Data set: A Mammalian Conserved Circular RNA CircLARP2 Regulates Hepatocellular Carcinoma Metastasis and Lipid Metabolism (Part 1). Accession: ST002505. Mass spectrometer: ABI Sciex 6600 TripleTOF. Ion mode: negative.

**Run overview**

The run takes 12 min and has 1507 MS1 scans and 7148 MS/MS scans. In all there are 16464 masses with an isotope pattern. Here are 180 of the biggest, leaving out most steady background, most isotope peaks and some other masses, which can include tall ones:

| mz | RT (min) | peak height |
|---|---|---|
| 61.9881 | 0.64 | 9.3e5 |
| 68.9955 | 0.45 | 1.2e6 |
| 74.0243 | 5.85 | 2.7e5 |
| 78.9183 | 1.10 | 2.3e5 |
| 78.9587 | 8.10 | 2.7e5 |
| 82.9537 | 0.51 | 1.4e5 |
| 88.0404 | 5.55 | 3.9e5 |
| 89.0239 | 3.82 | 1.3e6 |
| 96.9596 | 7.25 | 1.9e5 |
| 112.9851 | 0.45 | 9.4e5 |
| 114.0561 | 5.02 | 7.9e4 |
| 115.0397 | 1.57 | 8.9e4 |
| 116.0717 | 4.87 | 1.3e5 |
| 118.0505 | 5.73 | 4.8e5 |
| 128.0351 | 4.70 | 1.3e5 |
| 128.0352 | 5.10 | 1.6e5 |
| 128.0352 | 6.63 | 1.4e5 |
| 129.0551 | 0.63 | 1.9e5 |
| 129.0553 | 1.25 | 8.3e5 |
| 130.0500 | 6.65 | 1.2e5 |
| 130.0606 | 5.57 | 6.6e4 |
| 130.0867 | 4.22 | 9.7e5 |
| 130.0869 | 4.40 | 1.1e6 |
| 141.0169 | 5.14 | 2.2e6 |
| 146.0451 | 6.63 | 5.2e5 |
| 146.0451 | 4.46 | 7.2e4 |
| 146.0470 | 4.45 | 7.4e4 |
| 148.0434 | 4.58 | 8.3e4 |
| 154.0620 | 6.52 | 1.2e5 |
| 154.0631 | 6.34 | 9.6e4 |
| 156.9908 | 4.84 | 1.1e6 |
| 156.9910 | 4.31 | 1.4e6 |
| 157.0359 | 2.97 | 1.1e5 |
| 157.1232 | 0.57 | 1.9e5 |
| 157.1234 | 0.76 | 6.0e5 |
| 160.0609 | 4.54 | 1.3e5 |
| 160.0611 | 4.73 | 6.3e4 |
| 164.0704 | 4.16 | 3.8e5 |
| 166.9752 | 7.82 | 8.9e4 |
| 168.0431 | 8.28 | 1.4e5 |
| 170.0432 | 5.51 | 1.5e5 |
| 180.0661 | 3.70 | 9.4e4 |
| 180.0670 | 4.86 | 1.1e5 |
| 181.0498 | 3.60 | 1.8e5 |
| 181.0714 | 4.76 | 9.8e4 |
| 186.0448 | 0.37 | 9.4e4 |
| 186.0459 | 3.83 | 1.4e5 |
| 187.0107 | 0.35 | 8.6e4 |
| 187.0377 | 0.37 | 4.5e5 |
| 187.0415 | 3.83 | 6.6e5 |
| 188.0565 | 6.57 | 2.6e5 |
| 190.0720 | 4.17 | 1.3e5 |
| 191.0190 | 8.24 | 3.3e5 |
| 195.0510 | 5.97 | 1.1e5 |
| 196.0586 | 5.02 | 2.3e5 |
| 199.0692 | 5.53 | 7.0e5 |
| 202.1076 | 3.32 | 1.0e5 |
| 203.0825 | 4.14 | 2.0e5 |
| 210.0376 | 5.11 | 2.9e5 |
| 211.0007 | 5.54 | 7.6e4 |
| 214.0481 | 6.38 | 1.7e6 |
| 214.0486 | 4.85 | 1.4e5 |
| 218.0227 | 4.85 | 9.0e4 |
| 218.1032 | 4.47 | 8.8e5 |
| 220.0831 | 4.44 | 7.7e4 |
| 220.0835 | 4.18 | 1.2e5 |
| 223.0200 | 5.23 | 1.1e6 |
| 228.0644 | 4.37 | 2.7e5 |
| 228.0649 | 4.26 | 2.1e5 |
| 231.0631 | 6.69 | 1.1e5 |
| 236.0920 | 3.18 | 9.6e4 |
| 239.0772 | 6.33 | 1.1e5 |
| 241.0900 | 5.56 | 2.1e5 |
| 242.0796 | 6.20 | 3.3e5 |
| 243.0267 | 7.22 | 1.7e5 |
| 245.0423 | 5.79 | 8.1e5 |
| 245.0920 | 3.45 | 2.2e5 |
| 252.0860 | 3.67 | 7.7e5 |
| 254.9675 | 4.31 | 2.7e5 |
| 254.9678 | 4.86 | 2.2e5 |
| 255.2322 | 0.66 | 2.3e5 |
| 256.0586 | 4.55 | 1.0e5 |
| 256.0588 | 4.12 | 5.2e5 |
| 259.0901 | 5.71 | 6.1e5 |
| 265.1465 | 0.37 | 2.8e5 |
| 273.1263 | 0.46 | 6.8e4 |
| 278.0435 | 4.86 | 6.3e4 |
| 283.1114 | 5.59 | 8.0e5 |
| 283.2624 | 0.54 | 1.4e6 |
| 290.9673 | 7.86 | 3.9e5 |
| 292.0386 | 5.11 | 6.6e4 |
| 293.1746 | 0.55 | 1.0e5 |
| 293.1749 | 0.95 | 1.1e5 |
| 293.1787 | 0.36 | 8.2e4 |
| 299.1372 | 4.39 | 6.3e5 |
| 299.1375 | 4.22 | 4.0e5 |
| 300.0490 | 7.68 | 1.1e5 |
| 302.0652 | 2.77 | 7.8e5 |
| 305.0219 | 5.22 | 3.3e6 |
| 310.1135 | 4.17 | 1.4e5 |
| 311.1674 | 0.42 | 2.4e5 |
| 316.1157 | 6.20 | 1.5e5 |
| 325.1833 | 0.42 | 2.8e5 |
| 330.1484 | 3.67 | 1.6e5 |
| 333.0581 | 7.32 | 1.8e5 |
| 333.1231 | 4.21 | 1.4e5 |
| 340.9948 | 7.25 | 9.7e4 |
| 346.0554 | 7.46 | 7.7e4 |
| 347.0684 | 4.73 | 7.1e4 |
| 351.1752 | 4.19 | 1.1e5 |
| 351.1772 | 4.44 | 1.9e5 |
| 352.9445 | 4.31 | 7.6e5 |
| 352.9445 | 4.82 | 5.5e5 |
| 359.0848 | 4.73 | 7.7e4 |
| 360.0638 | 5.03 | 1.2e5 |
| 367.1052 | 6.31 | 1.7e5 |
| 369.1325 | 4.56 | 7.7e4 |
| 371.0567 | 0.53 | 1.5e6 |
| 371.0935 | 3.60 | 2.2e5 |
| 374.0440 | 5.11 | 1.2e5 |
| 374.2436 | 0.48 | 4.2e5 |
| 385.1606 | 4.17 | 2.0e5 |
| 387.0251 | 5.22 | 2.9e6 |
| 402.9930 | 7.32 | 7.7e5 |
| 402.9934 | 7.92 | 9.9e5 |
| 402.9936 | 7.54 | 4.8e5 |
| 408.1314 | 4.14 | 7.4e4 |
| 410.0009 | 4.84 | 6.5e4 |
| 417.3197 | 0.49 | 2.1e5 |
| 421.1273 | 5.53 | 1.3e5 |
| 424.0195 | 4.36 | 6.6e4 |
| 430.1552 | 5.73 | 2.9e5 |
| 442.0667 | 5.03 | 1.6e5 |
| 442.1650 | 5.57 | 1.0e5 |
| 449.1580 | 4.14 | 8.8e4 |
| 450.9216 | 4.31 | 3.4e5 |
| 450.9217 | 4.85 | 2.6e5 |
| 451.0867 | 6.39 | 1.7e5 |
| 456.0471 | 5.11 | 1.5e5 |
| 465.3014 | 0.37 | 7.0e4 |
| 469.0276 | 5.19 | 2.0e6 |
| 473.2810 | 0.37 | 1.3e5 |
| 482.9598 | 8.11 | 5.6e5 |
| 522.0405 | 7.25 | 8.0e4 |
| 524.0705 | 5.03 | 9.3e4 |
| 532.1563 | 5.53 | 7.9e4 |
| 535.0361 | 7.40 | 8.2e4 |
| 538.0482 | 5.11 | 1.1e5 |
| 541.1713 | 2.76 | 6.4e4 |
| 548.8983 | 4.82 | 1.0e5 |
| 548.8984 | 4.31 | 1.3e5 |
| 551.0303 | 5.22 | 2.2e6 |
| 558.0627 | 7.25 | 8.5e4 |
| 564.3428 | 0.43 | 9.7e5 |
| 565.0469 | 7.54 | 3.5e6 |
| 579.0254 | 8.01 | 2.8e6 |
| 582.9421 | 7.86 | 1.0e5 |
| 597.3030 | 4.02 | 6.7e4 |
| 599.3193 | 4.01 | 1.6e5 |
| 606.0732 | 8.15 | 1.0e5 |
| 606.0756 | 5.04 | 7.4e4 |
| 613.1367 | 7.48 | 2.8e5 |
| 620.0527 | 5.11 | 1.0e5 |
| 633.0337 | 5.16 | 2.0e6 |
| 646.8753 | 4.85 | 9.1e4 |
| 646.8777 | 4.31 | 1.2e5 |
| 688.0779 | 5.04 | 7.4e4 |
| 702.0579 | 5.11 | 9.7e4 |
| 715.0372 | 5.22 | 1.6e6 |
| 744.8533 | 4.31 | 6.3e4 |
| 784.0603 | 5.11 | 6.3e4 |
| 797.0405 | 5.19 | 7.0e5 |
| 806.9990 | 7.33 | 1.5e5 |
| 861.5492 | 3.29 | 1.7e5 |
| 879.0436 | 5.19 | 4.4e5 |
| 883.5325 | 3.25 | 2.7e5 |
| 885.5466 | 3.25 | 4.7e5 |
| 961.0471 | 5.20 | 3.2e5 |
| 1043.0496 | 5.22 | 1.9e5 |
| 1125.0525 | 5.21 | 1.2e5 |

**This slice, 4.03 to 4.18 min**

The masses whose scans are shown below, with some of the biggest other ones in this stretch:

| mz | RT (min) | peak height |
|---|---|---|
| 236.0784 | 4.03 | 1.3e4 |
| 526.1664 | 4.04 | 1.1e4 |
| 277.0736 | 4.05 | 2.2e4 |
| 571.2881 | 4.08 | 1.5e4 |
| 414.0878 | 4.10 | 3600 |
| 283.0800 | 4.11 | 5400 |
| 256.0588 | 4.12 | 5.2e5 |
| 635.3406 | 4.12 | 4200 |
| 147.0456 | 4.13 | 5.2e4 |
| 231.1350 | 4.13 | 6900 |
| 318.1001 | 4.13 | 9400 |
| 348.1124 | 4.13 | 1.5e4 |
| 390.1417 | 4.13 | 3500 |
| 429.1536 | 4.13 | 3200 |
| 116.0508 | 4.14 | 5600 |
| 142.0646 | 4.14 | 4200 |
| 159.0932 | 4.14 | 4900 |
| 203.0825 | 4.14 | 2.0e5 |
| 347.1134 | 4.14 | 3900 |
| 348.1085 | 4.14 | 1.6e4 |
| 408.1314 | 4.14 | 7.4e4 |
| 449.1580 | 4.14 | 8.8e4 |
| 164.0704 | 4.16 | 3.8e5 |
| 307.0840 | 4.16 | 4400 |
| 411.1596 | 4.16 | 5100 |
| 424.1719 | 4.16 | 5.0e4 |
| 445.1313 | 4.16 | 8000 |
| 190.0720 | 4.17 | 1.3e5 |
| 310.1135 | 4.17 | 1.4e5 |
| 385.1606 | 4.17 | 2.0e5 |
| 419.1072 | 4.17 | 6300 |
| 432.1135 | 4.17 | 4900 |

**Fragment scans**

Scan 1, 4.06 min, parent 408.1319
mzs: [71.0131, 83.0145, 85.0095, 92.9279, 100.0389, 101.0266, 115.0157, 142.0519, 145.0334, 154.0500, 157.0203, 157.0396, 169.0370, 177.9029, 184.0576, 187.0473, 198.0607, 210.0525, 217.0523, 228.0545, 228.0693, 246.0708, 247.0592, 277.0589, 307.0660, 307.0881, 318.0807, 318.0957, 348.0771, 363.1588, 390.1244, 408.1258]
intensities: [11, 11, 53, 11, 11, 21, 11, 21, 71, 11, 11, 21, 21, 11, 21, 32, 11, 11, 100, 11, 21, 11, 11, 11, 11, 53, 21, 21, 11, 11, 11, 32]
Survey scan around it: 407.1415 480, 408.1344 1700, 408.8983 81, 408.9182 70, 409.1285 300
Precursor loses C6H12O6 to 228.0693. By mass alone: 83.0145 C4H3O2-, 71.0131 C3H3O2-.

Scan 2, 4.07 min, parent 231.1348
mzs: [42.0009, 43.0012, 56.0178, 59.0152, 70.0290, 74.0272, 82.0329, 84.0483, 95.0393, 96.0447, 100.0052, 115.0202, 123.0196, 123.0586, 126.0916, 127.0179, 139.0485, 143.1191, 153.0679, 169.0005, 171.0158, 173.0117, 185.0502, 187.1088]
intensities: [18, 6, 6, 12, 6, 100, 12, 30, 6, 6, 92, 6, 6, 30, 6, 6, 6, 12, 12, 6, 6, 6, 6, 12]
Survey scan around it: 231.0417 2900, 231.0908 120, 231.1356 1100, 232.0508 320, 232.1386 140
Tentative composition C10H19N2O4-. This scan alone may not settle the call. Much of the strong signal is not assigned to this ion. The spectrum may be mixed.

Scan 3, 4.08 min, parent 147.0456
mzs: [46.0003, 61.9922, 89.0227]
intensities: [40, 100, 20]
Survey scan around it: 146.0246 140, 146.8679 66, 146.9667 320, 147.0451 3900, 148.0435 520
Tentative composition C9H7O2-. This scan alone may not settle the call. Much of the strong signal is not assigned to this ion.

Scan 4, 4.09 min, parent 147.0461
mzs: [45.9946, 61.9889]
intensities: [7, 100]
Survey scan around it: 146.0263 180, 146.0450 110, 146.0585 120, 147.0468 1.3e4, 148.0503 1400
Tentative composition C9H7O2-. Much of the strong signal is not assigned to this ion.

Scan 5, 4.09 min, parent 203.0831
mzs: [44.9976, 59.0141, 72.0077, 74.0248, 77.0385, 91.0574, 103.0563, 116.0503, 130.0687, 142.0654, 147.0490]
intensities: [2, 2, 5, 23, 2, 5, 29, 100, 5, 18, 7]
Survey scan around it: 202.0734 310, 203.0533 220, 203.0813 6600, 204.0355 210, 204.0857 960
[M-H]- of Tryptophan (C11H12N2O2); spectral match. NC(Cc1c[nH]c2ccccc12)C(=O)O. (Organoheterocyclic compounds / Indoles and derivatives).
Annotated peaks: 142.0654 C10H8N- (loss of CH3NO2); 116.0503 C8H6N- from *c1c[nH]c2ccccc12; 74.0248 C2H4NO2- glycinate; 72.0077 C2H2NO2- (loss of C9H9N)

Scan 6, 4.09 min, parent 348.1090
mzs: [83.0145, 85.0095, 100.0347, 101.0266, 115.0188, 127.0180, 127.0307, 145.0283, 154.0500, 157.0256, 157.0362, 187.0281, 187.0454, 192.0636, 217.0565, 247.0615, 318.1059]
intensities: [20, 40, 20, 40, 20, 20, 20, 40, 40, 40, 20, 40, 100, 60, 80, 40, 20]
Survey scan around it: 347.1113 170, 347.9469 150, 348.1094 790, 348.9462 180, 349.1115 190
Ranked ion formulas (unconfirmed): C10H23NO10P-, score 0.10. Precursor loses C8H13NO5 to 145.0283. By mass alone: 83.0145 C4H3O2-.

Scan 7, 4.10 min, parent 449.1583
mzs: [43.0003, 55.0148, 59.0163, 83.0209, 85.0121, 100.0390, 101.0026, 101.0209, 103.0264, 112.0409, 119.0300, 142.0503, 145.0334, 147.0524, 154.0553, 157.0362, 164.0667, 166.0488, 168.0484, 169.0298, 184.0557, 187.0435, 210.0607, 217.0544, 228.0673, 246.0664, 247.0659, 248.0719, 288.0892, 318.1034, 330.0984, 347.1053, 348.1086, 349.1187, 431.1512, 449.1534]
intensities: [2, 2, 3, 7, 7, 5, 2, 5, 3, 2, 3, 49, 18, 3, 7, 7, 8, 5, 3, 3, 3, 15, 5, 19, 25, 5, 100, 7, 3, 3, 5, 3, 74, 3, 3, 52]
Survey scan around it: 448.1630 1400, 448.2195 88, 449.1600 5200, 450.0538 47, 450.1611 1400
Ranked ion formulas (unconfirmed): C18H29N2O9S-, score 0.23.

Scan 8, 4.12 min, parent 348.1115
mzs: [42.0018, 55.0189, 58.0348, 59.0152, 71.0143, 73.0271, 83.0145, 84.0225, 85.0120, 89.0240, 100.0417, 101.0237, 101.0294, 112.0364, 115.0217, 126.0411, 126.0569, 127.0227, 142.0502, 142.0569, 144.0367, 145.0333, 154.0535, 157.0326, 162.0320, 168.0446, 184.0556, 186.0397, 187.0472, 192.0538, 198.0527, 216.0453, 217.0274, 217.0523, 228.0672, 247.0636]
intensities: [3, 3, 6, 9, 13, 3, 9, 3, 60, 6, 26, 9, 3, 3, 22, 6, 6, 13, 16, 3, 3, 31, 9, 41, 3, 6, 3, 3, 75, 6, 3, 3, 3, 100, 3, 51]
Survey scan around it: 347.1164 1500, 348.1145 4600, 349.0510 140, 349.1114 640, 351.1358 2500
Ranked ion formulas (unconfirmed): C14H22NO7S-, score 0.67. The first would be C14H23NO7S as [M-H]-. Under C14H22NO7S-: assigned product ions: 168.0446 C11H6NO-, 157.0326 C7H9O2S-, 154.0535 C4H12NO3S-, 145.0333 C6H9O2S-, 142.0502 C6H8NO3-, 127.0227 C6H7OS-, 126.0569 C6H8NO2-, 126.0411 C2H8NO5-, 115.0217 C5H7OS-, 101.0237 C4H5O3-, 100.0417 C4H6NO2-, 89.0240 C3H5O3-, 85.0120 C4H5S-, 83.0145 C4H3O2-, 71.0143 C3H3O2-, 59.0152 C2H3O2-. Precursor loses C8H13NO5 to 145.0333.

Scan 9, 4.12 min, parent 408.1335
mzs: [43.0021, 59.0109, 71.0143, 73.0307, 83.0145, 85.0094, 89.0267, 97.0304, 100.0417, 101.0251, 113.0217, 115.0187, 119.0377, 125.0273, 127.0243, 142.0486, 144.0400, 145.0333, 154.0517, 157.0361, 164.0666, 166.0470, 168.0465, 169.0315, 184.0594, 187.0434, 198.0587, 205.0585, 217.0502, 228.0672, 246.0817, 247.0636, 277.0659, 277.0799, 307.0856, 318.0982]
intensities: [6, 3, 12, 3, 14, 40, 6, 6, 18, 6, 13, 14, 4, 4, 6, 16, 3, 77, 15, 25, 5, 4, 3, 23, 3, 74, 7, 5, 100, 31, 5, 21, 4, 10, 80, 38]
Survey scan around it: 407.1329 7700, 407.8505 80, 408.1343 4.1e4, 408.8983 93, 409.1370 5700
Precursor loses C6H12O6 to 228.0672. By mass alone: 100.0417 C4H6NO2-, 83.0145 C4H3O2-, 71.0143 C3H3O2-.

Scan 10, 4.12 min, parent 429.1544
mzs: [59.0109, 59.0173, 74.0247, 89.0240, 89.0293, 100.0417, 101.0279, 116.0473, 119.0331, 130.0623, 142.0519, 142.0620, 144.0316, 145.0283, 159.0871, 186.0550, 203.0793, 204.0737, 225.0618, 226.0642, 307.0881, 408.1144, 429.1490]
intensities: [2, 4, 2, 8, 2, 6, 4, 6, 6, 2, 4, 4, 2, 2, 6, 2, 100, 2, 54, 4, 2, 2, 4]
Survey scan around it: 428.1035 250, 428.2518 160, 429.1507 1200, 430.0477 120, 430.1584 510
Appears at about the same time as scan 5, and the two masses fit one molecule, C11H12N2O2, as [M-H]- there and [2M+Na-2H]- here. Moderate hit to Tryptophan, NC(Cc1c[nH]c2ccccc12)C(=O)O; C11H12N2O2 as [2M+Na-2H]-. The formula is firmer than the structure. Belongs to Indoles and derivatives.

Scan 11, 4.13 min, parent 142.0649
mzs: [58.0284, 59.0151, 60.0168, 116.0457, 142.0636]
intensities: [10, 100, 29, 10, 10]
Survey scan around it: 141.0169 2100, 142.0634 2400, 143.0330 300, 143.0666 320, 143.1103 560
Elutes with scan 5, which has this ion among its fragments, so it may be a piece formed before the scan. From this scan alone: Tentative composition C10H8N-. Possibly formed in the source. Much of the strong signal is not assigned to this ion.

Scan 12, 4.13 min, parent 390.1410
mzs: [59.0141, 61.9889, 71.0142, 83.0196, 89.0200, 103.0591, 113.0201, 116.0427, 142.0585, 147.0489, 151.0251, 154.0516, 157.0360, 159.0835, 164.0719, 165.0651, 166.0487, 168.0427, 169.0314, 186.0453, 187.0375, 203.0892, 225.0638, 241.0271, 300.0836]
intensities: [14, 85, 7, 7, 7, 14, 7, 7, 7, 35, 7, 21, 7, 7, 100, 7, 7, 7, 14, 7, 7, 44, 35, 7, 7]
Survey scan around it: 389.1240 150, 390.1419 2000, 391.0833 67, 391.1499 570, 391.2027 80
The ion is C16H24NO10-. Another ion of the same compound would help confirm this. Confidence 0.95.
Annotated peaks: 164.0719 C9H10NO2-; 154.0516 C7H8NO3-; 151.0251 C4H7O6-; 71.0142 C3H3O2-; 59.0141 C2H3O2-

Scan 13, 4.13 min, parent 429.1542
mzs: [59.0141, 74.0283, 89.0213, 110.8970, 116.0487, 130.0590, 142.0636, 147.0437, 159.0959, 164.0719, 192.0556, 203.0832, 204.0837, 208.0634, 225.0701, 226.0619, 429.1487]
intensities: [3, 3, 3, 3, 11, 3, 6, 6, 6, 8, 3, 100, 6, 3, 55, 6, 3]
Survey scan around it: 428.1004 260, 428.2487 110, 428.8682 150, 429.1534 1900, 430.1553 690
Appears at about the same time as scan 5, and together they fit one molecule, C11H12N2O2, as [M-H]- there and [2M+Na-2H]- here. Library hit: Tryptophan; C11H12N2O2; [2M+Na-2H]-; NC(Cc1c[nH]c2ccccc12)C(=O)O. (Indoles and derivatives)

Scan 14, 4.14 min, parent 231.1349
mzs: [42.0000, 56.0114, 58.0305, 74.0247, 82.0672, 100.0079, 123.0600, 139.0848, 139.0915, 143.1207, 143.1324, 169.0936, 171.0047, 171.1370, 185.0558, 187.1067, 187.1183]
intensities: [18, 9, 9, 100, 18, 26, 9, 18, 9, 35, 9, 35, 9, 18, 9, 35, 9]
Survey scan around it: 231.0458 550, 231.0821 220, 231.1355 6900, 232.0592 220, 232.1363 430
Tentative composition C10H19N2O4-. Confidence 0.51. Class: Carboxylic acids and derivatives.
Annotated peaks: 187.1067 C8H15N2O3- (loss of C2H4O); 82.0672 C5H8N- (loss of C5H11NO4); 74.0247 C2H4NO2- (loss of C8H15NO2); 58.0305 C2H4NO- (loss of C8H15NO3); 42.0000 CNO- (loss of C9H19NO3)

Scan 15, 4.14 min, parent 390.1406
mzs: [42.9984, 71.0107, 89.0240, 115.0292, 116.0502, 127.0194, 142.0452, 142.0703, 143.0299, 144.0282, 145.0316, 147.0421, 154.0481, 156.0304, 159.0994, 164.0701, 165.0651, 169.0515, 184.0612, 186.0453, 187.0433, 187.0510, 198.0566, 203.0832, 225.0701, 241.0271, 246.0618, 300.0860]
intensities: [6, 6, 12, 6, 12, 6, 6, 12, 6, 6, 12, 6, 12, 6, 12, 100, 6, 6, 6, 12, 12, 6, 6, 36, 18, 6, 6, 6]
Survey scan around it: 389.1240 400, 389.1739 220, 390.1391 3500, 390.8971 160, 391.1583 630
The ion is C16H24NO10-. Another ion of the same compound would help confirm this. Confidence 0.95.
Annotated peaks: 300.0860 C16H14NO5-; 246.0618 C9H12NO7- (loss of C7H12O3); 198.0566 C12H8NO2-; 184.0612 C8H10NO4-; 169.0515 C8H9O4-; 164.0701 C9H10NO2-; 156.0304 C6H6NO4-; 116.0502 C8H6N-; 89.0240 C3H5O3-

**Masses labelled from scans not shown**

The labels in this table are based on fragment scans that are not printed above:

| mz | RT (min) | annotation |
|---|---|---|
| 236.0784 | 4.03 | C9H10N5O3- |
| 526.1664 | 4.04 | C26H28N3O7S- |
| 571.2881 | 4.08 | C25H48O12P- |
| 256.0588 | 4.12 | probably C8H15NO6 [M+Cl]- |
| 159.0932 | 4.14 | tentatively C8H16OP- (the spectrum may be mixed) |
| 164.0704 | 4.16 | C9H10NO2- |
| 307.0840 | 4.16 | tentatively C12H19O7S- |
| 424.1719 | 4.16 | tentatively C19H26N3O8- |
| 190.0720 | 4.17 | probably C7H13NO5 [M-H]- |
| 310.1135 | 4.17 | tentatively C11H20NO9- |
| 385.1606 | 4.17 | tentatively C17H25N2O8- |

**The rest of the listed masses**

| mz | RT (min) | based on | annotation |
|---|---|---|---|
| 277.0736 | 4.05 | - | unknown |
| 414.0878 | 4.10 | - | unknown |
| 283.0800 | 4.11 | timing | probably [M+NO3]- of the molecule that gives 256.0588 (C8H15NO6) |
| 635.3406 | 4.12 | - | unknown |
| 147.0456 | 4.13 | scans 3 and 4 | tentatively C9H7O2- (the spectrum may be mixed) |
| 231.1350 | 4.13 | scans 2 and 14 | tentatively C10H19N2O4- (the spectrum may be mixed) |
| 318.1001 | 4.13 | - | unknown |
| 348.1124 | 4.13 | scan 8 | unknown |
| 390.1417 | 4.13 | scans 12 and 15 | probably C16H24NO10- |
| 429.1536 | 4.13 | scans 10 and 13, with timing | probably [2M+Na-2H]- of the molecule that gives 203.0825 (putatively Tryptophan) |
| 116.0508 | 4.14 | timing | probably an in-source fragment of the molecule that gives 203.0825 (putatively Tryptophan) |
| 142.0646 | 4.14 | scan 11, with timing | C10H8N-, probably an in-source fragment of the molecule that gives 203.0825 (putatively Tryptophan) |
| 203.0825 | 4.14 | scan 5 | putatively Tryptophan, C11H12N2O2 [M-H]- |
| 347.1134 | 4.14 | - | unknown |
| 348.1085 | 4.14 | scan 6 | unknown |
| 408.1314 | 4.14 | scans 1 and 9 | unknown |
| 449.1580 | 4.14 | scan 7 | unknown |
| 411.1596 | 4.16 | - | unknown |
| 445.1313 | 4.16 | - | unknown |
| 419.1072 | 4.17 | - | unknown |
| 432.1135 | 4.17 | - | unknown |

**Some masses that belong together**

- At 4.12 min, 2 masses probably come from one molecule, C8H15NO6: 256.0588 [M+Cl]- and 283.0800 [M+NO3]-.
- At 4.14 min, 4 masses probably come from one molecule, putatively Tryptophan (C11H12N2O2): 203.0825 [M-H]-, 429.1536 [2M+Na-2H]-, 116.0508 fragment and 142.0646 fragment.